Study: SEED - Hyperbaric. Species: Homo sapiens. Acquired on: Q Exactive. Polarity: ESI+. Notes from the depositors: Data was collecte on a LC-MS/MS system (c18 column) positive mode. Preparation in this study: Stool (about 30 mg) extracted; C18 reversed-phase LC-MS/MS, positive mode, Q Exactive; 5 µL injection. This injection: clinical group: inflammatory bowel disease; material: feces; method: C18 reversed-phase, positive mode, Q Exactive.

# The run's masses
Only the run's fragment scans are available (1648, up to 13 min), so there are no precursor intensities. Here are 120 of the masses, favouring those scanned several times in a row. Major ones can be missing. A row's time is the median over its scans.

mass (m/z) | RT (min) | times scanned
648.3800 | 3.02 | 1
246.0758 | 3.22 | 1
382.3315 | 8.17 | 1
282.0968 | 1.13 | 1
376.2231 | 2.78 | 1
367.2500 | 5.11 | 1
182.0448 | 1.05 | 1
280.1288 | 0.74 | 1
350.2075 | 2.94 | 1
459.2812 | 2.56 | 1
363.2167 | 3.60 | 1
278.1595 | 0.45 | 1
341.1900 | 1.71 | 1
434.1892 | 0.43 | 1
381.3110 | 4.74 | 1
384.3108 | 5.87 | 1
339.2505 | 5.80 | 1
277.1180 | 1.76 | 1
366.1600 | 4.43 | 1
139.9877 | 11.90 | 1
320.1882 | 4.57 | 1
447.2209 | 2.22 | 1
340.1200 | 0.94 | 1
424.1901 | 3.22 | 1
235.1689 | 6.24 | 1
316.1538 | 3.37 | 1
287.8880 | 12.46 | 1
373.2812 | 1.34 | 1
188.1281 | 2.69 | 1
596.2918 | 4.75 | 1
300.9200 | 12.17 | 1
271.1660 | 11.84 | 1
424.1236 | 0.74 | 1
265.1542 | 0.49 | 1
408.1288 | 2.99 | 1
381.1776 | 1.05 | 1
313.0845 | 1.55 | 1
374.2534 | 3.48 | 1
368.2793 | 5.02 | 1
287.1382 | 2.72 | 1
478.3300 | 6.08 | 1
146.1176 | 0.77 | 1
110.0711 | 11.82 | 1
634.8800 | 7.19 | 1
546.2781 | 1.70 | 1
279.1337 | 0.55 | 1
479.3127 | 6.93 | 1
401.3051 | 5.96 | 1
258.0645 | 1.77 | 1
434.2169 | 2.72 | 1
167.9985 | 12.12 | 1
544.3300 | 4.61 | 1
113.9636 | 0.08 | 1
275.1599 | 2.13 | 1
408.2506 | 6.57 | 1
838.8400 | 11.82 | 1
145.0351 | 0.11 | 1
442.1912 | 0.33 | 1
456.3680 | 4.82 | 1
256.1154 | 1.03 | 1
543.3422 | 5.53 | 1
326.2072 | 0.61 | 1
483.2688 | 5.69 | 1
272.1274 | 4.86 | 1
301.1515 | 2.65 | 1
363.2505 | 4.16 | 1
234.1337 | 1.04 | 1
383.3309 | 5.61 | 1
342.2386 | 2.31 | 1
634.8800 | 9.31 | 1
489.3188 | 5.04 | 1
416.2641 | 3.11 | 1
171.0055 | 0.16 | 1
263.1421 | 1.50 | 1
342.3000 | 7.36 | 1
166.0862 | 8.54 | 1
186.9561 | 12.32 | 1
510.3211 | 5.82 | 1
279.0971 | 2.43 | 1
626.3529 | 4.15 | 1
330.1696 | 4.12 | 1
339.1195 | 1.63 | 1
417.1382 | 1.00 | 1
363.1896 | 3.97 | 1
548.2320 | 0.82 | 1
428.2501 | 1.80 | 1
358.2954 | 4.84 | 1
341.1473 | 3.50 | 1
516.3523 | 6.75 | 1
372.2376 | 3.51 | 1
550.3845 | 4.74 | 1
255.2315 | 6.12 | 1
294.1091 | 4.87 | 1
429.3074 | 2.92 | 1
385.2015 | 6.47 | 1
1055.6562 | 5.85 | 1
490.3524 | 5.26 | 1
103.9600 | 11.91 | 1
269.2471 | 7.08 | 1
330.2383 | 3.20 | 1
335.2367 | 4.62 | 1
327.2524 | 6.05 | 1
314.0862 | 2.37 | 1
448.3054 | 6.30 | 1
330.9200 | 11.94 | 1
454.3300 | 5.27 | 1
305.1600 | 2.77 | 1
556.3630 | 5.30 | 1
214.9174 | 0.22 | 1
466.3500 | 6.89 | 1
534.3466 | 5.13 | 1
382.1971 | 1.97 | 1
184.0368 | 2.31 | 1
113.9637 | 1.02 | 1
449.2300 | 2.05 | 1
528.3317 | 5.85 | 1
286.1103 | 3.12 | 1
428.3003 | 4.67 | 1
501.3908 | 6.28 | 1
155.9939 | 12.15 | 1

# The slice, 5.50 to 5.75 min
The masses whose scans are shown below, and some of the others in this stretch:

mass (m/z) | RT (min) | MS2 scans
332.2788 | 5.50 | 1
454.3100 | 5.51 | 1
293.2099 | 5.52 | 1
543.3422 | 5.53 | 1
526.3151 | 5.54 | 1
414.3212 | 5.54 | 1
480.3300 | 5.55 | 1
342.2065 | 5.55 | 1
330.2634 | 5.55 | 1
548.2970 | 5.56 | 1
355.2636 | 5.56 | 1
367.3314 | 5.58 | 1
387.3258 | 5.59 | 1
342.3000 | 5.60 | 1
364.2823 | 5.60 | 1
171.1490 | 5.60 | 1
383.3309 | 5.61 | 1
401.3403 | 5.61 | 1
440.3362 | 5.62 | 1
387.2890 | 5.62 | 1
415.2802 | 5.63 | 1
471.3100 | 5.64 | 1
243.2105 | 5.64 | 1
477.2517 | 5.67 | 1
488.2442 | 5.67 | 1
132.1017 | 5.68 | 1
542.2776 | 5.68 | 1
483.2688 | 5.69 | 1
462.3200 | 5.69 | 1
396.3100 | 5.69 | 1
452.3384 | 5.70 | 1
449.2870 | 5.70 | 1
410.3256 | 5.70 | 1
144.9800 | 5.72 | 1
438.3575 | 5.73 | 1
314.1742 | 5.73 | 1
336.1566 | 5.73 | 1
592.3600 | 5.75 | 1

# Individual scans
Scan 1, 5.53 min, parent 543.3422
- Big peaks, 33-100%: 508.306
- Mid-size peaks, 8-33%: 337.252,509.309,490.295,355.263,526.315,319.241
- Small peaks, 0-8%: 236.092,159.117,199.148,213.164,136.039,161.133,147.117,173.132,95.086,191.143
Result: Neutral losses: H2O + NH3 to 508.306. Tentative formulas, best first: C31H47N2O6+, score 0.87. Top candidate: [M+NH4]+ of C31H43NO6. Assuming C31H47N2O6+: assigned product ions: 526.315 C31H44NO6+, 508.306 C31H42NO5+, 490.295 C31H40NO4+, 355.263 C24H35O2+, 337.252 C24H33O+, 319.241 C24H31+, 236.092 C12H14NO4+, 213.164 C16H21+, 199.148 C15H19+, 191.143 C13H19O+, 173.132 C13H17+, 161.133 C12H17+, 159.117 C12H15+, 147.117 C11H15+, 136.039 C7H6NO2+, 95.086 C7H11+.

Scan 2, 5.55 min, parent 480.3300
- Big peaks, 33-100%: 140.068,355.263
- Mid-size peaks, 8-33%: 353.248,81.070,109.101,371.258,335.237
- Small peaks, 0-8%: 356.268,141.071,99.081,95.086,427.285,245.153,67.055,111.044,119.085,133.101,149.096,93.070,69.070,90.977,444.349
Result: Small ions: 109.101 C8H13+, 99.081 C6H11O+, 95.086 C7H11+, 81.070 C6H9+, 67.055 C5H7+.

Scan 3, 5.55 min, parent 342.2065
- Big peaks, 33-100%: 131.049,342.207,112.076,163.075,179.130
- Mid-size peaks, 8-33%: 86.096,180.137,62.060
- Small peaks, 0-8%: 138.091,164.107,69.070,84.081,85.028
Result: Best ion formula, uncertain: C21H28NO3+. (p = 0.57).
Peak formulas, by exact mass:
m/z 62.060 C2H8NO+
m/z 69.070 C5H9+
m/z 84.081 C5H10N+
m/z 85.028 C4H5O2+
m/z 86.096 C5H12N+
m/z 112.076 C6H10NO+
m/z 131.049 C9H7O+
m/z 138.091 C8H12NO+
m/z 163.075 C10H11O2+
m/z 164.107 C10H14NO+
m/z 179.130 C11H17NO+•
m/z 342.207 C21H28NO3+ (precursor)

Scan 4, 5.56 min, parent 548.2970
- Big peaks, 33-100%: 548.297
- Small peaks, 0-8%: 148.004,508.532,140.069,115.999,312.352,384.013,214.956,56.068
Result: Best ion formula, uncertain: C31H43NNaO6+. Another ion of the same compound would help confirm this.

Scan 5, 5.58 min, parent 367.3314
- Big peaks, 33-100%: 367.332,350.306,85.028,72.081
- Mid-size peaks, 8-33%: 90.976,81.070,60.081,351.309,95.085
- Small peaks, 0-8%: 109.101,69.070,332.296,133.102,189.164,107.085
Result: Tentatively the lipid FA 18:2;O amide of putrescine (C22H42N2O2, [M+H]+). (p = 0.81).
Peak formulas, by exact mass:
m/z 60.081 C3H10N+
m/z 69.070 C5H9+
m/z 72.081 C4H10N+
m/z 81.070 C6H9+
m/z 85.028 C4H5O2+
m/z 95.085 C7H11+
m/z 107.085 C8H11+
m/z 109.101 C8H13+
m/z 133.102 C10H13+
m/z 189.164 C14H21+
m/z 332.296 C22H38NO+ (H2O + NH3 lost)
m/z 350.306 C22H40NO2+ (NH3 lost)
m/z 367.332 C22H43N2O2+ (precursor)

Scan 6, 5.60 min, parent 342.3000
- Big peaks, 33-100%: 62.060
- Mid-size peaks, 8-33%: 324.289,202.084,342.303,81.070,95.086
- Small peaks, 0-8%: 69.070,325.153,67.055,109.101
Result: C20H40NO3+; most likely C20H39NO3 as [M+H]+. No structure assigned. (p = 0.94). Likely class: Organonitrogen compounds.
Peak formulas, by exact mass:
m/z 62.060 C2H8NO+
m/z 67.055 C5H7+
m/z 69.070 C5H9+
m/z 81.070 C6H9+
m/z 95.086 C7H11+
m/z 109.101 C8H13+
m/z 324.289 C20H38NO2+ (H2O lost)
m/z 342.303 C20H40NO3+ (precursor)

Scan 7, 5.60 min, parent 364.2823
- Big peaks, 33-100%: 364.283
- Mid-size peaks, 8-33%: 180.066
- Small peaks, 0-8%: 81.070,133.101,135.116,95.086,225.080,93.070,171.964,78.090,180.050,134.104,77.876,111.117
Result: Appears at about the same time as scan 6, and together they fit one molecule, C20H39NO3, as [M+H]+ there and [M+Na]+ here. The ion is then C20H39NNaO3+.

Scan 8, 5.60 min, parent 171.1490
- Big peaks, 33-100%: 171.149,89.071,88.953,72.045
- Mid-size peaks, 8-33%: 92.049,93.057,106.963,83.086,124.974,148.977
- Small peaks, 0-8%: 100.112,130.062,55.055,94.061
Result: [M+H]+ of C9H18N2O, probably 3-Cyclohexyl-1,1-dimethylurea, CN(C)C(=O)NC1CCCCC1. (p = 0.71).
Peak formulas, by exact mass:
m/z 55.055 C4H7+
m/z 72.045 C3H6NO+ (C6H13N lost)
m/z 83.086 C6H11+ (*C1CCCCC1)
m/z 89.071 C3H9N2O+ (C6H10 lost)
m/z 92.049 C6H6N+
m/z 93.057 C6H7N+•
m/z 100.112 C6H14N+ (*NC1CCCCC1)
m/z 171.149 C9H19N2O+ (precursor)
Candidates for C9H18N2O [M+H]+, with the chance of each:
3-Cyclohexyl-1,1-dimethylurea, CN(C)C(=O)NC1CCCCC1: 71%
not listed: 29%

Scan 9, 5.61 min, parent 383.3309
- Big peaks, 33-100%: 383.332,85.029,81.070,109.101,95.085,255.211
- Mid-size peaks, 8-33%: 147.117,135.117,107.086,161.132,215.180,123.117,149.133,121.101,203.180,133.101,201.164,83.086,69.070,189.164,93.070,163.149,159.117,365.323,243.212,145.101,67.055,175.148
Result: Composition C27H43O+; not identified further. (p = 1.00).
Peak formulas, by exact mass:
m/z 67.055 C5H7+
m/z 69.070 C5H9+
m/z 81.070 C6H9+
m/z 83.086 C6H11+
m/z 93.070 C7H9+
m/z 95.085 C7H11+
m/z 107.086 C8H11+
m/z 109.101 C8H13+
m/z 121.101 C9H13+
m/z 123.117 C9H15+
m/z 133.101 C10H13+
m/z 135.117 C10H15+
m/z 145.101 C11H13+
m/z 147.117 C11H15+
m/z 149.133 C11H17+
m/z 159.117 C12H15+
m/z 161.132 C12H17+
m/z 163.149 C12H19+
m/z 175.148 C13H19+
m/z 189.164 C14H21+
m/z 201.164 C15H21+
m/z 203.180 C15H23+
m/z 215.180 C16H23+
m/z 255.211 C19H27+
m/z 383.332 C27H43O+ (precursor)

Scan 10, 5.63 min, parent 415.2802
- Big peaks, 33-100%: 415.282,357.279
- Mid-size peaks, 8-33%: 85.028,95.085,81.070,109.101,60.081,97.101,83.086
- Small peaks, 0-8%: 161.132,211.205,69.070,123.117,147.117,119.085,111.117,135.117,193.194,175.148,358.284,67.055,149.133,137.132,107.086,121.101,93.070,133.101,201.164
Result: [M+Na]+ of C24H40O4; best candidate, uncertain: Deoxycholic acid, CC(CCC(=O)O)C1CCC2C3CCC4CC(O)CCC4(C)C3CC(O)C12C. This scan alone may not settle the call. (p = 0.52).
Peak formulas, by exact mass:
m/z 67.055 C5H7+
m/z 69.070 C5H9+
m/z 81.070 C6H9+
m/z 83.086 C6H11+
m/z 85.028 C4H5O2+
m/z 93.070 C7H9+
m/z 95.085 C7H11+
m/z 97.101 C7H13+
m/z 107.086 C8H11+
m/z 109.101 C8H13+
m/z 111.117 C8H15+
m/z 119.085 C9H11+
m/z 121.101 C9H13+
m/z 123.117 C9H15+
m/z 133.101 C10H13+
m/z 135.117 C10H15+
m/z 137.132 C10H17+
m/z 147.117 C11H15+
m/z 149.133 C11H17+
m/z 161.132 C12H17+
m/z 175.148 C13H19+
m/z 193.194 C14H25+
m/z 201.164 C15H21+
m/z 211.205 C14H27O+
m/z 357.279 C24H37O2+
m/z 415.282 C24H40NaO4+ (precursor)
Candidates for C24H40O4 [M+Na]+, with the chance of each:
Deoxycholic acid, CC(CCC(=O)O)C1CCC2C3CCC4CC(O)CCC4(C)C3CC(O)C12C: 52%
not listed: 48%

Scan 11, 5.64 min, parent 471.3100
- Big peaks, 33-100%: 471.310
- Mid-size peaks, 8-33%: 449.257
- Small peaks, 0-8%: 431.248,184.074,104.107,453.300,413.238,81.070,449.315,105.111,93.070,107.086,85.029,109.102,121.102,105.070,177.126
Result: C27H44NaO5+; most likely C27H44O5 as [M+Na]+. No structure assigned.

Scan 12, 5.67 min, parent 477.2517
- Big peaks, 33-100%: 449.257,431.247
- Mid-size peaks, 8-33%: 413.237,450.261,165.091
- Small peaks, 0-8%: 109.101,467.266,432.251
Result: Neutral losses: CO to 449.257, CH2O2 to 431.247, CH2O2 + H2O to 413.237. Small ions: 109.101 C8H13+. Tentative formulas, best first: C24H37N4O4S+, score 0.16.

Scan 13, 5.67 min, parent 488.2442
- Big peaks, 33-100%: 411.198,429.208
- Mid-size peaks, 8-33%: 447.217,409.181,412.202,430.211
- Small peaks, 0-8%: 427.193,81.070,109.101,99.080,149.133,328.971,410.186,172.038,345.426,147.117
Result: Small ions: 109.101 C8H13+, 99.080 C6H11O+, 81.070 C6H9+.

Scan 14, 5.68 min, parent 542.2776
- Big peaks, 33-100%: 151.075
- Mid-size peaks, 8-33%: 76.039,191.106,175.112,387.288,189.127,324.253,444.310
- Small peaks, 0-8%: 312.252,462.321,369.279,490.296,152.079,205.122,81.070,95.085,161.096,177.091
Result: Best ion formula, uncertain: C27H44NO8S+. (p = 0.59).
Peak formulas, by exact mass:
m/z 76.039 C2H6NO2+
m/z 81.070 C6H9+
m/z 95.085 C7H11+
m/z 151.075 C9H11O2+
m/z 161.096 C11H13O+
m/z 175.112 C12H15O+
m/z 177.091 C11H13O2+
m/z 189.127 C13H17O+
m/z 191.106 C12H15O2+
m/z 205.122 C13H17O2+
m/z 324.253 C19H34NO3+
m/z 369.279 C25H37O2+
m/z 387.288 C25H39O3+
m/z 444.310 C27H42NO4+ (H2O4S lost)
m/z 462.321 C27H44NO5+ (SO3 lost)

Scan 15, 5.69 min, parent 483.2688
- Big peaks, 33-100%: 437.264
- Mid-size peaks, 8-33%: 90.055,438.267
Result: Neutral losses: CH2O2 to 437.264. Small ions: 90.055 C3H8NO2+.

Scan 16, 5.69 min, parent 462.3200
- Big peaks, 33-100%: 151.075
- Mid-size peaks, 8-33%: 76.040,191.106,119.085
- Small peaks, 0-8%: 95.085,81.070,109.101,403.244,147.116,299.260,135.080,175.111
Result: C27H44NO5+; most likely C27H43NO5 as [M+H]+. No structure assigned. (p = 0.94).
Peak formulas, by exact mass:
m/z 76.040 C2H6NO2+
m/z 81.070 C6H9+
m/z 95.085 C7H11+
m/z 109.101 C8H13+
m/z 119.085 C9H11+
m/z 135.080 C9H11O+
m/z 151.075 C9H11O2+
m/z 175.111 C12H15O+
m/z 191.106 C12H15O2+
Candidates for C27H43NO5 [M+H]+, with the chance of each:
Cc1c(O)cc2c(c1C)OC(C)(CCCC(C)CCCC(C)CCC(=O)NCC(=O)O)CC2 (in silico): 20%
not listed: 80%

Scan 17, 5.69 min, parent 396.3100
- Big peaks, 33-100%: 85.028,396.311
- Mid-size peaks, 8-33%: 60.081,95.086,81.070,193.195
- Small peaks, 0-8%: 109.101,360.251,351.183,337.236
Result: Level 3: CAR 16:2 | C23H41NO4 | [M+H]+.
Peak formulas, by exact mass:
m/z 60.081 C3H10N+
m/z 81.070 C6H9+
m/z 85.028 C4H5O2+
m/z 95.086 C7H11+
m/z 109.101 C8H13+
m/z 193.195 C14H25+
m/z 337.236 C20H33O4+ (C3H9N lost)
m/z 396.311 C23H42NO4+ (precursor)

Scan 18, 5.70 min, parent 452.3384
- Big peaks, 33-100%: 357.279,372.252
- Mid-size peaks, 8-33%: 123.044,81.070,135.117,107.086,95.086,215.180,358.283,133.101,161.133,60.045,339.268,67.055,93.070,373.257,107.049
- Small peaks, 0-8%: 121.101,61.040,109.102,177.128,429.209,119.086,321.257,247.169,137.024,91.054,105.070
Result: Composition C26H46NO5+; not identified further. (p = 0.97).
Peak formulas, by exact mass:
m/z 67.055 C5H7+
m/z 81.070 C6H9+
m/z 91.054 C7H7+
m/z 93.070 C7H9+
m/z 95.086 C7H11+
m/z 105.070 C8H9+
m/z 107.049 C7H7O+
m/z 107.086 C8H11+
m/z 109.102 C8H13+
m/z 119.086 C9H11+
m/z 121.101 C9H13+
m/z 123.044 C7H7O2+
m/z 133.101 C10H13+
m/z 135.117 C10H15+
m/z 137.024 C7H5O3+
m/z 161.133 C12H17+
m/z 177.128 C12H17O+
m/z 215.180 C16H23+
m/z 247.169 C16H23O2+
m/z 321.257 C24H33+
m/z 339.268 C24H35O+
m/z 357.279 C24H37O2+
m/z 372.252 C23H34NO3+

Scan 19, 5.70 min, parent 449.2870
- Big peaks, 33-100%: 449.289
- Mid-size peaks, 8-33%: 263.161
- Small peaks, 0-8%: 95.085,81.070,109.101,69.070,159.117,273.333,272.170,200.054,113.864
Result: Best ion formula, uncertain: C24H42NaO6+. (p = 0.71).
Peak formulas, by exact mass:
m/z 69.070 C5H9+
m/z 81.070 C6H9+
m/z 95.085 C7H11+
m/z 109.101 C8H13+
m/z 159.117 C12H15+
m/z 263.161 C14H24NaO3+
m/z 449.289 C24H42NaO6+ (precursor)

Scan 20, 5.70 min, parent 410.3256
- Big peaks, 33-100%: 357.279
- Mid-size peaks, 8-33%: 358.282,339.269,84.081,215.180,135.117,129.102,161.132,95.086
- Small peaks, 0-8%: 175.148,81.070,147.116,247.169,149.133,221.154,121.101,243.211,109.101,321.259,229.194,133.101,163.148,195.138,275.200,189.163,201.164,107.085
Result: Elutes with scan 10, and together they fit one molecule, C24H40O4, as [M+Na]+ there and [M+NH4]+ here. That would make the ion C24H44NO4+.
Peak formulas, by exact mass:
m/z 81.070 C6H9+
m/z 95.086 C7H11+
m/z 107.085 C8H11+
m/z 109.101 C8H13+
m/z 121.101 C9H13+
m/z 133.101 C10H13+
m/z 135.117 C10H15+
m/z 147.116 C11H15+
m/z 149.133 C11H17+
m/z 161.132 C12H17+
m/z 163.148 C12H19+
m/z 175.148 C13H19+
m/z 189.163 C14H21+
m/z 195.138 C12H19O2+
m/z 201.164 C15H21+
m/z 215.180 C16H23+
m/z 221.154 C14H21O2+
m/z 321.259 C24H33+
m/z 339.269 C24H35O+
m/z 357.279 C24H37O2+ (2 H2O + NH3 lost)

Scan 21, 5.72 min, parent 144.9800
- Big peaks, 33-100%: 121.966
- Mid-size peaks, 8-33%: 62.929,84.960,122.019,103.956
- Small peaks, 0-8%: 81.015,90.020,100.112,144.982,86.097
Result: Reads as inorganic or metal-containing ion. (p = 0.80)

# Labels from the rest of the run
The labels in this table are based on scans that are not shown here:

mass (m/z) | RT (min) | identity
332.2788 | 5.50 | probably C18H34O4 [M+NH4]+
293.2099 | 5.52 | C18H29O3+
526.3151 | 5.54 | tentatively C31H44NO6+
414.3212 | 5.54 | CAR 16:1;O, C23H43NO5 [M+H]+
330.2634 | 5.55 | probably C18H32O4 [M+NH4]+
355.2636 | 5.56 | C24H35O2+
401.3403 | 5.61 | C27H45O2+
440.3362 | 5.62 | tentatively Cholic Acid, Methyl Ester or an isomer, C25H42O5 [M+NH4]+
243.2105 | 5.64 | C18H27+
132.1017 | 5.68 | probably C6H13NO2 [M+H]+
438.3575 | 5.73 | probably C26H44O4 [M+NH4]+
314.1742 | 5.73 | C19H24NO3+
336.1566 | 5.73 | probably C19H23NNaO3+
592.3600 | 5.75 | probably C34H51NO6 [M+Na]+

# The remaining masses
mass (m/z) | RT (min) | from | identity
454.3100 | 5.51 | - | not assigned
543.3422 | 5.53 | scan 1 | not assigned
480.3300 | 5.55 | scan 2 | not assigned
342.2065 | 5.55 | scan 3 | tentatively C21H28NO3+
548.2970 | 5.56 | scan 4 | tentatively C31H43NNaO6+
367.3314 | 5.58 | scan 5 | tentatively FA 18:2;O amide of putrescine, C22H42N2O2 [M+H]+
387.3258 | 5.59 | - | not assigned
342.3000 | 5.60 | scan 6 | probably C20H39NO3 [M+H]+
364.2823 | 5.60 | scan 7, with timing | probably [M+Na]+ of the molecule that gives 342.3000 (C20H39NO3)
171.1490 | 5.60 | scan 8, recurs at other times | likely 3-Cyclohexyl-1,1-dimethylurea, C9H18N2O [M+H]+ (perhaps background, or a peak's tail)
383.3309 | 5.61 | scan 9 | C27H43O+
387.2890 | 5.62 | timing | probably [M+H-2H2O]+ of the molecule that gives 440.3362 (tentatively Cholic Acid, Methyl Ester or an isomer)
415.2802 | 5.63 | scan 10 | tentatively Deoxycholic acid, C24H40O4 [M+Na]+
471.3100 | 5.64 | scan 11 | probably C27H44O5 [M+Na]+
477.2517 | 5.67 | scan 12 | not assigned
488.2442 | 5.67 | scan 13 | not assigned
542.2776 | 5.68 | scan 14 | tentatively C27H44NO8S+
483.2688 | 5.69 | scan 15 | not assigned
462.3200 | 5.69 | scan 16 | probably C27H43NO5 [M+H]+
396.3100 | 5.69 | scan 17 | CAR 16:2, C23H41NO4 [M+H]+
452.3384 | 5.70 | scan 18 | C26H46NO5+
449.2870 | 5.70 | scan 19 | tentatively C24H42NaO6+
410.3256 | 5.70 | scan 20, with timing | probably [M+NH4]+ of the molecule that gives 415.2802 (tentatively Deoxycholic acid)
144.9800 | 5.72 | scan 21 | probably an inorganic or metal-containing ion

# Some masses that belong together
- At 5.60 min, 2 masses probably come from one molecule, C20H39NO3: 342.3000 [M+H]+ and 364.2823 [M+Na]+.
- At 5.62 min, 2 masses probably come from one molecule, tentatively Cholic Acid, Methyl Ester or an isomer (C25H42O5): 440.3362 [M+NH4]+ and 387.2890 [M+H-2H2O]+.
- At 5.63 min, 2 masses probably come from one molecule, tentatively Deoxycholic acid (C24H40O4): 415.2802 [M+Na]+ and 410.3256 [M+NH4]+.